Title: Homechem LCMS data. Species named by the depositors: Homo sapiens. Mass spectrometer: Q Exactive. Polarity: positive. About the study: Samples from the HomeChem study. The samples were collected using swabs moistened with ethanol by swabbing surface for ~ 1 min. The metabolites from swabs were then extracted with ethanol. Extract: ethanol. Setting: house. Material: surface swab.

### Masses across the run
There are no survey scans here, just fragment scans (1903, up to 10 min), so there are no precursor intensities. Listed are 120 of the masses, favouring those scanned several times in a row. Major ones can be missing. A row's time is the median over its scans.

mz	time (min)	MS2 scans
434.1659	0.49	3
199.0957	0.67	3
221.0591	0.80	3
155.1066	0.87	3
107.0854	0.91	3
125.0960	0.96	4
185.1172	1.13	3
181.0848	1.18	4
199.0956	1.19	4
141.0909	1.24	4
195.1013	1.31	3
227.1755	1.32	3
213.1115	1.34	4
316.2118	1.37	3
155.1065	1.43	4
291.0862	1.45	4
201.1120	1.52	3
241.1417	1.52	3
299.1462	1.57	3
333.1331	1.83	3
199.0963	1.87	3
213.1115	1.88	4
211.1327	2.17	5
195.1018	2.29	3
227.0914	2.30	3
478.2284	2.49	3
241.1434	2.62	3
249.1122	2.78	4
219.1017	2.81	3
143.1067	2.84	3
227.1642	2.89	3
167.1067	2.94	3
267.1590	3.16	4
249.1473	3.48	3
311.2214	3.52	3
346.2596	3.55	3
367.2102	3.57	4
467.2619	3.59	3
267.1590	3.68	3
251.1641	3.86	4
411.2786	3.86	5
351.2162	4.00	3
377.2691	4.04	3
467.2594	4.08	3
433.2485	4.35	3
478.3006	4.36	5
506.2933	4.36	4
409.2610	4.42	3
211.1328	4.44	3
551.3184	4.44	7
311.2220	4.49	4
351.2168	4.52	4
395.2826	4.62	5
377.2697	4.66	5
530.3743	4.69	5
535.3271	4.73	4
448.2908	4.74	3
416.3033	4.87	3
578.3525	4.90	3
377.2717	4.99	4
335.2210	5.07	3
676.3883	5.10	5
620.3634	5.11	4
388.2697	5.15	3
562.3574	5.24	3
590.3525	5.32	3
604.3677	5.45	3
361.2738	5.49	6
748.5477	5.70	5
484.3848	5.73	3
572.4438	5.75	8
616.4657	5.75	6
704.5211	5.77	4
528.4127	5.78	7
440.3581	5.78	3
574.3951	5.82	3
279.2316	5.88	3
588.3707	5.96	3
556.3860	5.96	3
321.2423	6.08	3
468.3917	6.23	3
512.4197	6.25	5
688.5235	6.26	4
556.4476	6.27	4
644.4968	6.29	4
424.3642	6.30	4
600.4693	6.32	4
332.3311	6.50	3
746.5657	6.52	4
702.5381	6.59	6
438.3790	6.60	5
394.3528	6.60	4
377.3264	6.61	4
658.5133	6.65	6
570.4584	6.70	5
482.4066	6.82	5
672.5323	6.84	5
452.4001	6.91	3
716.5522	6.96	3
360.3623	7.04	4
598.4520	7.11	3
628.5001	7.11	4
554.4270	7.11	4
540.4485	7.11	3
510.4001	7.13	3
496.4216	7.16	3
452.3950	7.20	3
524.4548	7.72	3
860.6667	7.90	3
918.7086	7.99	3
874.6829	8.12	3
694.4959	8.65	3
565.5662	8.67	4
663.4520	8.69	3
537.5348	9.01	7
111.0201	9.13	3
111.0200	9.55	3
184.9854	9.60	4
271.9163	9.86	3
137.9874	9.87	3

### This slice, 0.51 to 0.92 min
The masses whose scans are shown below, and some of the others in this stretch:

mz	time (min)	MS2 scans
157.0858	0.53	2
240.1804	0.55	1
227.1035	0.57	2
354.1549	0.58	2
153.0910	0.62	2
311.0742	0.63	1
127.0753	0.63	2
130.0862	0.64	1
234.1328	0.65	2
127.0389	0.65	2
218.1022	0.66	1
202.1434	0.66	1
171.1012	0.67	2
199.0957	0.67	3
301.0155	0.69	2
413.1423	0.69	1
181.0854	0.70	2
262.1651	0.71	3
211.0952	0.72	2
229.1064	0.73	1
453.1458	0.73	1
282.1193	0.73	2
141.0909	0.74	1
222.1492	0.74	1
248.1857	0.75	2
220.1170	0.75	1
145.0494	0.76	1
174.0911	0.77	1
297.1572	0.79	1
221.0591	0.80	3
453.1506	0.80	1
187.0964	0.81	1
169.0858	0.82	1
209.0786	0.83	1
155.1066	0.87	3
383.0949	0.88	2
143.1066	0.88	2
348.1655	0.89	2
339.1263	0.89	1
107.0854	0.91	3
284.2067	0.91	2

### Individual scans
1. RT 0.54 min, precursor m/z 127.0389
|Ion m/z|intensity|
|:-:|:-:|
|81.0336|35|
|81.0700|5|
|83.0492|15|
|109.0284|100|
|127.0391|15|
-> Ion formula C6H7O3+; adduct and structure open.
Peak assignments:
- 81.0336 C5H5O+
- 83.0492 C5H7O+
- 109.0284 C6H5O2+
- 127.0391 precursor

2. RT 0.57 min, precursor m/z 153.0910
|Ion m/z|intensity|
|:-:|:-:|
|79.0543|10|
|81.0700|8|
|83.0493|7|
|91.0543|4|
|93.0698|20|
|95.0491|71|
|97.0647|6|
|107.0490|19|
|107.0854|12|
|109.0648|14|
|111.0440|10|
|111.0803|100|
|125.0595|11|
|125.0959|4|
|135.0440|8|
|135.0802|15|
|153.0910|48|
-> Ion formula C9H13O2+; adduct and structure open.
Peak assignments:
- 79.0543 C6H7+
- 81.0700 C6H9+
- 83.0493 C5H7O+
- 91.0543 C7H7+
- 93.0698 C7H9+
- 95.0491 C6H7O+
- 97.0647 C6H9O+
- 107.0490 C7H7O+
- 107.0854 C8H11+
- 109.0648 C7H9O+
- 111.0440 C6H7O2+
- 111.0803 C7H11O+
- 125.0595 C7H9O2+
- 125.0959 C8H13O+
- 135.0802 C9H11O+
- 153.0910 precursor

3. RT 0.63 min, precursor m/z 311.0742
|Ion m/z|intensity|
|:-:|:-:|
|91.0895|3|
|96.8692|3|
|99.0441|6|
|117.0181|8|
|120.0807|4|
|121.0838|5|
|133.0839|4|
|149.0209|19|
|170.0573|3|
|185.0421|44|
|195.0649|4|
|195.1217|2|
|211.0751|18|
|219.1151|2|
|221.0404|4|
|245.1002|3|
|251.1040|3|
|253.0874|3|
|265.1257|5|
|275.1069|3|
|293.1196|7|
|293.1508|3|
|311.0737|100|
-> Ion C12H16NaO8+, likely [M+Na]+ of C12H16O8; structure open.
Structure candidates for C12H16O8 [M+Na]+, most likely first:
- Cc1occc(=O)c1OC1OC(CO)C(O)C(O)C1O (16%)
- Glucosylisomaltol, CC(=O)c1occc1OC1OC(CO)C(O)C(O)C1O (4%)
- other (80%)
Peak assignments:
- 99.0441 C5H7O2+
- 117.0181 C4H5O4+
- 149.0209 C6H6NaO3+
- 185.0421 C6H10NaO5+
- 195.0649 C10H11O4+
- 311.0737 precursor

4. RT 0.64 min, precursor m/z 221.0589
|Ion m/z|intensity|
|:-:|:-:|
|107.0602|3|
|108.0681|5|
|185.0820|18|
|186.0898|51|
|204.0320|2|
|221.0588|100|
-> Ion formula C10H10ClN4+; adduct and structure open.
Peak assignments:
- 107.0602 C6H7N2+
- 108.0681 C6H8N2+•
- 185.0820 C10H9N4+
- 186.0898 C10H10N4+•
- 204.0320 C10H7ClN3+
- 221.0588 precursor

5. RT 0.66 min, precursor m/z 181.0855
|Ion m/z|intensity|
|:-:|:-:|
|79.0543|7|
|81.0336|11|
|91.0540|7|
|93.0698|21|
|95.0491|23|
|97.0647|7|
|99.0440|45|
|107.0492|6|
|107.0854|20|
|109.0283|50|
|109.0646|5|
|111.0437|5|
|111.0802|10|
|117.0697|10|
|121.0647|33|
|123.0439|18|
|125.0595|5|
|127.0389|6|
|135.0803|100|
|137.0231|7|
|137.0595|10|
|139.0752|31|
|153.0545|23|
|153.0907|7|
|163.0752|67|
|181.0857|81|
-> Ion formula C10H13O3+; adduct and structure open.
Peak assignments:
- 79.0543 C6H7+
- 81.0336 C5H5O+
- 91.0540 C7H7+
- 93.0698 C7H9+
- 95.0491 C6H7O+
- 97.0647 C6H9O+
- 99.0440 C5H7O2+
- 107.0492 C7H7O+
- 107.0854 C8H11+
- 109.0283 C6H5O2+
- 109.0646 C7H9O+
- 111.0437 C6H7O2+
- 111.0802 C7H11O+
- 117.0697 C9H9+
- 121.0647 C8H9O+
- 123.0439 C7H7O2+
- 125.0595 C7H9O2+
- 127.0389 C6H7O3+
- 135.0803 C9H11O+
- 137.0231 C7H5O3+
- 137.0595 C8H9O2+
- 139.0752 C8H11O2+
- 153.0545 C8H9O3+
- 153.0907 C9H13O2+
- 163.0752 C10H11O2+
- 181.0857 precursor

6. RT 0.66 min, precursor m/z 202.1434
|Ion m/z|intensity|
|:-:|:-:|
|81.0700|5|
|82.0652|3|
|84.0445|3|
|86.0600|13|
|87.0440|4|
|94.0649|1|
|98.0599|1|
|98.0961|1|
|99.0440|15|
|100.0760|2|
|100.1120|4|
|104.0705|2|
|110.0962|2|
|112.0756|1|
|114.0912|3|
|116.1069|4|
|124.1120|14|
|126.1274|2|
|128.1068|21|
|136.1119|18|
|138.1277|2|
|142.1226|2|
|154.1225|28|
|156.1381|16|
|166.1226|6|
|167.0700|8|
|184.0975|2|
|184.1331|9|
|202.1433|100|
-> Ion formula C10H20NO3+; adduct and structure open.
Peak assignments:
- 81.0700 C6H9+
- 82.0652 C5H8N+
- 84.0445 C4H6NO+
- 86.0600 C4H8NO+
- 87.0440 C4H7O2+
- 94.0649 C6H8N+
- 98.0599 C5H8NO+
- 98.0961 C6H12N+
- 99.0440 C5H7O2+
- 100.0760 C5H10NO+
- 100.1120 C6H14N+
- 104.0705 C4H10NO2+
- 110.0962 C7H12N+
- 112.0756 C6H10NO+
- 114.0912 C6H12NO+
- 116.1069 C6H14NO+
- 124.1120 C8H14N+
- 126.1274 C8H16N+
- 128.1068 C7H14NO+
- 136.1119 C9H14N+
- 138.1277 C9H16N+
- 142.1226 C8H16NO+
- 154.1225 C9H16NO+
- 156.1381 C9H18NO+
- 166.1226 C10H16NO+
- 184.1331 C10H18NO2+
- 202.1433 precursor

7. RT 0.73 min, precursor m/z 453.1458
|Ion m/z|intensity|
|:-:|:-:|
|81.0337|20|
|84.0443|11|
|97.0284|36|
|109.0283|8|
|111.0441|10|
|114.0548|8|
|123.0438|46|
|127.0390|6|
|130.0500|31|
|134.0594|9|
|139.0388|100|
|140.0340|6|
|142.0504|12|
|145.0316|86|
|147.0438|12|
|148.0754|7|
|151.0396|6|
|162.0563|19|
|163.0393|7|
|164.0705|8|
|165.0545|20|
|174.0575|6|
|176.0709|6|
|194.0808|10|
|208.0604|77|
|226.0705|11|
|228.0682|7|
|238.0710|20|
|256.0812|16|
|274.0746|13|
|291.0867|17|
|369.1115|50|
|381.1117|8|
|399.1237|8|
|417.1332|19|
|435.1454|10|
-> Small ions: 142.0504 C6H8NO3+, 140.0340 C6H6NO3+, 130.0500 C5H8NO3+, 127.0390 C6H7O3+, 114.0548 C5H8NO2+, 111.0441 C6H7O2+, 97.0284 C5H5O2+, 84.0443 C4H6NO+, 81.0337 C5H5O+.

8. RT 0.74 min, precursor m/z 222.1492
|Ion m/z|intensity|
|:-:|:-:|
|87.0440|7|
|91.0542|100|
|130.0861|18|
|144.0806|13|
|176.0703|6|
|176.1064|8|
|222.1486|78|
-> Ion formula C13H20NO2+; adduct and structure open.
Peak assignments:
- 87.0440 C4H7O2+
- 91.0542 C7H7+
- 130.0861 C6H12NO2+
- 144.0806 C10H10N+
- 176.1064 C11H14NO+
- 222.1486 precursor

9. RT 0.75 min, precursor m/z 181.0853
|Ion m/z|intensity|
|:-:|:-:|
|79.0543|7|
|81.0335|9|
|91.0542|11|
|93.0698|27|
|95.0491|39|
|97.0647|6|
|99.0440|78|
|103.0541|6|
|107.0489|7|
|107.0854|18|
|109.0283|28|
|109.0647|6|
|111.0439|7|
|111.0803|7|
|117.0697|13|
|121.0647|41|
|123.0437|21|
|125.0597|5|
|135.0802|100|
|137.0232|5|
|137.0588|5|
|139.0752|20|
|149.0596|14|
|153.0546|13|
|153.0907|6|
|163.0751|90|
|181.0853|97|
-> Ion formula C10H13O3+; adduct and structure open.
Peak assignments:
- 79.0543 C6H7+
- 81.0335 C5H5O+
- 91.0542 C7H7+
- 93.0698 C7H9+
- 95.0491 C6H7O+
- 97.0647 C6H9O+
- 99.0440 C5H7O2+
- 103.0541 C8H7+
- 107.0489 C7H7O+
- 107.0854 C8H11+
- 109.0283 C6H5O2+
- 109.0647 C7H9O+
- 111.0439 C6H7O2+
- 111.0803 C7H11O+
- 117.0697 C9H9+
- 121.0647 C8H9O+
- 123.0437 C7H7O2+
- 125.0597 C7H9O2+
- 135.0802 C9H11O+
- 137.0232 C7H5O3+
- 137.0588 C8H9O2+
- 139.0752 C8H11O2+
- 149.0596 C9H9O2+
- 153.0546 C8H9O3+
- 153.0907 C9H13O2+
- 163.0751 C10H11O2+
- 181.0853 precursor

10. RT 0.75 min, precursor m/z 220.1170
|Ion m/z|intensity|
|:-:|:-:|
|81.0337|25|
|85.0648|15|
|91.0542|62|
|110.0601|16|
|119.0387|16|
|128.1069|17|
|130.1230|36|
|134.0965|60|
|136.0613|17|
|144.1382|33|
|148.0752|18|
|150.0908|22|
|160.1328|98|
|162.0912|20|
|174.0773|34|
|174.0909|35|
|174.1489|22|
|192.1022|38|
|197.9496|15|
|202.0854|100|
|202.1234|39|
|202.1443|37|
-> Ion formula probably C9H18NO5+. A better scan would help confirm this.

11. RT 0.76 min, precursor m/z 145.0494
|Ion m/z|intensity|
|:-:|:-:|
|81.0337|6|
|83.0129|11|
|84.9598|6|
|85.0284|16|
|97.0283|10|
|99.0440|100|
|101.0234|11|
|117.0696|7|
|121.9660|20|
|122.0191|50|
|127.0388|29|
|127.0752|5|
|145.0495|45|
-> Ion formula C6H9O4+; adduct and structure open.
Peak assignments:
- 81.0337 C5H5O+
- 83.0129 C4H3O2+
- 85.0284 C4H5O2+
- 97.0283 C5H5O2+
- 99.0440 C5H7O2+
- 101.0234 C4H5O3+
- 127.0388 C6H7O3+
- 145.0495 precursor

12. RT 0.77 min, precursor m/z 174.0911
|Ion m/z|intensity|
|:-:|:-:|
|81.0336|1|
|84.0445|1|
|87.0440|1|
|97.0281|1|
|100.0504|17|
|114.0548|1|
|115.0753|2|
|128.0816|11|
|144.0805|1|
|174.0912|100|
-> Small ions: 144.0805 C10H10N+.

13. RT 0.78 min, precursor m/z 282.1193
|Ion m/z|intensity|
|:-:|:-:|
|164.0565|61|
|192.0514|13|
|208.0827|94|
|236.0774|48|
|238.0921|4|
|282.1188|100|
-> Ion C11H16N5O4+, likely [M+H]+ of C11H15N5O4; structure open. Class: Imidazopyrimidines.
Peak assignments:
- 164.0565 C6H6N5O+
- 192.0514 C7H6N5O2+
- 208.0827 C8H10N5O2+
- 236.0774 C9H10N5O3+
- 238.0921 C9H12N5O3+
- 282.1188 precursor

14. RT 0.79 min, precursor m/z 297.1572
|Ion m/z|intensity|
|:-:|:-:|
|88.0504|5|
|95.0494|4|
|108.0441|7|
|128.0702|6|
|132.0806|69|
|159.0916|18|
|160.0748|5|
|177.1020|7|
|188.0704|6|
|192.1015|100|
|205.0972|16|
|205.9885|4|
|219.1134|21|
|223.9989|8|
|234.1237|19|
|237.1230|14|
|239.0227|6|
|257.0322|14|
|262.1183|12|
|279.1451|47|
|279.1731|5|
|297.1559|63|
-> Ion formula probably C13H21N4O4+.
Structure candidates for C13H20N4O4 [M+H]+, most likely first:
- COC(=O)C(CCCNC(=N)N)n1c(C=O)ccc1CO (in silico) (15%)
- other (85%)
Peak assignments:
- 95.0494 C6H7O+
- 108.0441 C6H6NO+
- 128.0702 C6H10NO2+
- 132.0806 C9H10N+
- 159.0916 C10H11N2+
- 160.0748 C10H10NO+
- 177.1020 C10H13N2O+
- 188.0704 C11H10NO2+
- 192.1015 C11H14NO2+
- 205.0972 C11H13N2O2+
- 219.1134 C12H15N2O2+
- 234.1237 C12H16N3O2+
- 237.1230 C12H17N2O3+
- 262.1183 C13H16N3O3+
- 279.1451 C13H19N4O3+
- 297.1559 precursor

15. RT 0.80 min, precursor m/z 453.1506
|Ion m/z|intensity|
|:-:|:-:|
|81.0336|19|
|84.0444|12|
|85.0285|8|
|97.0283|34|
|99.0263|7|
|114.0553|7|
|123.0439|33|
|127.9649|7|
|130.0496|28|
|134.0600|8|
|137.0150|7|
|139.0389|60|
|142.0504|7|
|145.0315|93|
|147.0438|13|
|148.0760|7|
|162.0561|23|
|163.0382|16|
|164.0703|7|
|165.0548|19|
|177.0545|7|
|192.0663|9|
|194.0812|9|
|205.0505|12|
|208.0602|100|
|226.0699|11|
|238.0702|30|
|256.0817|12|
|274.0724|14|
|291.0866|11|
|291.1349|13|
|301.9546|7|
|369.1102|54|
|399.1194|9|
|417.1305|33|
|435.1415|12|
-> Formula candidates: C21H29N2O5S2+ 0.09. Precursor loses H2O to 435.1415, 2 H2O to 417.1305. Small ions: 142.0504 C6H8NO3+, 139.0389 C7H7O3+, 130.0496 C5H8NO3+, 114.0553 C5H8NO2+, 85.0285 C4H5O2+, 84.0444 C4H6NO+, 81.0336 C5H5O+.

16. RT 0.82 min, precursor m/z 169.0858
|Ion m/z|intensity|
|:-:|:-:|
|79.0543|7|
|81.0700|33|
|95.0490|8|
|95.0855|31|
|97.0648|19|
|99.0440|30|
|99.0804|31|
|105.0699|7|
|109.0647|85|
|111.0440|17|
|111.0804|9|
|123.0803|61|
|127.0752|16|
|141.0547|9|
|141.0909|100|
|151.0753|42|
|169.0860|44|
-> Ion formula C9H13O3+; adduct and structure open.
Peak assignments:
- 79.0543 C6H7+
- 81.0700 C6H9+
- 95.0490 C6H7O+
- 95.0855 C7H11+
- 97.0648 C6H9O+
- 99.0440 C5H7O2+
- 99.0804 C6H11O+
- 105.0699 C8H9+
- 109.0647 C7H9O+
- 111.0440 C6H7O2+
- 111.0804 C7H11O+
- 127.0752 C7H11O2+
- 141.0547 C7H9O3+
- 141.0909 C8H13O2+
- 151.0753 C9H11O2+
- 169.0860 precursor

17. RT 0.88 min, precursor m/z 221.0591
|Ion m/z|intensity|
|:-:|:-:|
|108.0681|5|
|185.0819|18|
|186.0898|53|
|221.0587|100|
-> Ion C10H10ClN4+, likely [M+H]+ of C10H9ClN4; structure open.
Structure candidates for C10H9ClN4 [M+H]+, most likely first:
- 4-N-(6-chloropyridazin-3-yl)benzene-1,4-diamine, Nc1ccc(Nc2ccc(Cl)nn2)cc1 (29%)
- 4-N-(5-chloropyrimidin-2-yl)benzene-1,4-diamine, Nc1ccc(Nc2ncc(Cl)cn2)cc1 (4%)
- Nc1ccc(Nc2nccc(Cl)n2)cc1 (in silico) (3%)
- other (64%)
Peak assignments:
- 185.0819 C10H9N4+
- 186.0898 C10H10N4+•
- 221.0587 precursor

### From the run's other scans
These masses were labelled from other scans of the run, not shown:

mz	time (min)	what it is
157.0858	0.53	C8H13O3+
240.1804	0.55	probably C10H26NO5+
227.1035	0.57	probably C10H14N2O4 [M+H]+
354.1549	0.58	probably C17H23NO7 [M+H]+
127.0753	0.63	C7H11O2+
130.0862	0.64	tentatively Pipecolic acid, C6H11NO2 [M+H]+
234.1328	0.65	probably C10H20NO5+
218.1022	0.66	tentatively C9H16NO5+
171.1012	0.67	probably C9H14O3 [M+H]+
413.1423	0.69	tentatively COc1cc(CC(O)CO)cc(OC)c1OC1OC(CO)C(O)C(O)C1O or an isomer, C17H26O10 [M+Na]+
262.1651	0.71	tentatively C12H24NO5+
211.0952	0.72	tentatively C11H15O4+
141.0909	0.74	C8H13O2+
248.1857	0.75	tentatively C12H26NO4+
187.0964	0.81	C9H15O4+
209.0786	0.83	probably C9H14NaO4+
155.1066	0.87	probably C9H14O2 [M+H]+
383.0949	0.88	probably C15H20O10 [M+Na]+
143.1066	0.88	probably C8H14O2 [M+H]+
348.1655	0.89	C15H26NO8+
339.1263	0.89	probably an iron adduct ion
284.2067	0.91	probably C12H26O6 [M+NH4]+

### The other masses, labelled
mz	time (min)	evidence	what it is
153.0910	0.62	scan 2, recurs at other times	C9H13O2+ (perhaps background, or a peak's tail)
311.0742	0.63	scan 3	probably C12H16O8 [M+Na]+
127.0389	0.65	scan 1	C6H7O3+
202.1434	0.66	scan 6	C10H20NO3+
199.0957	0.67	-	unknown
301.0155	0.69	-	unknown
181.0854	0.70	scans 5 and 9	C10H13O3+
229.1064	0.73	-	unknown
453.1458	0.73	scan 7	unknown
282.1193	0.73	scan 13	probably C11H15N5O4 [M+H]+
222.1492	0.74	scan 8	C13H20NO2+
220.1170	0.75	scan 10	tentatively C9H18NO5+
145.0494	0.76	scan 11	C6H9O4+
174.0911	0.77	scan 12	unknown
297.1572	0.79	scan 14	tentatively C13H21N4O4+
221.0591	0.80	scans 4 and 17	probably C10H9ClN4 [M+H]+
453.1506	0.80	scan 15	unknown
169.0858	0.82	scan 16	C9H13O3+
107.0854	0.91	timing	probably [M+H-2H2O]+ of the molecule that gives 143.1066 (C8H14O2)

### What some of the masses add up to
- At 0.88 min, 2 masses probably come from one molecule, C8H14O2: 143.1066 [M+H]+ and 107.0854 [M+H-2H2O]+.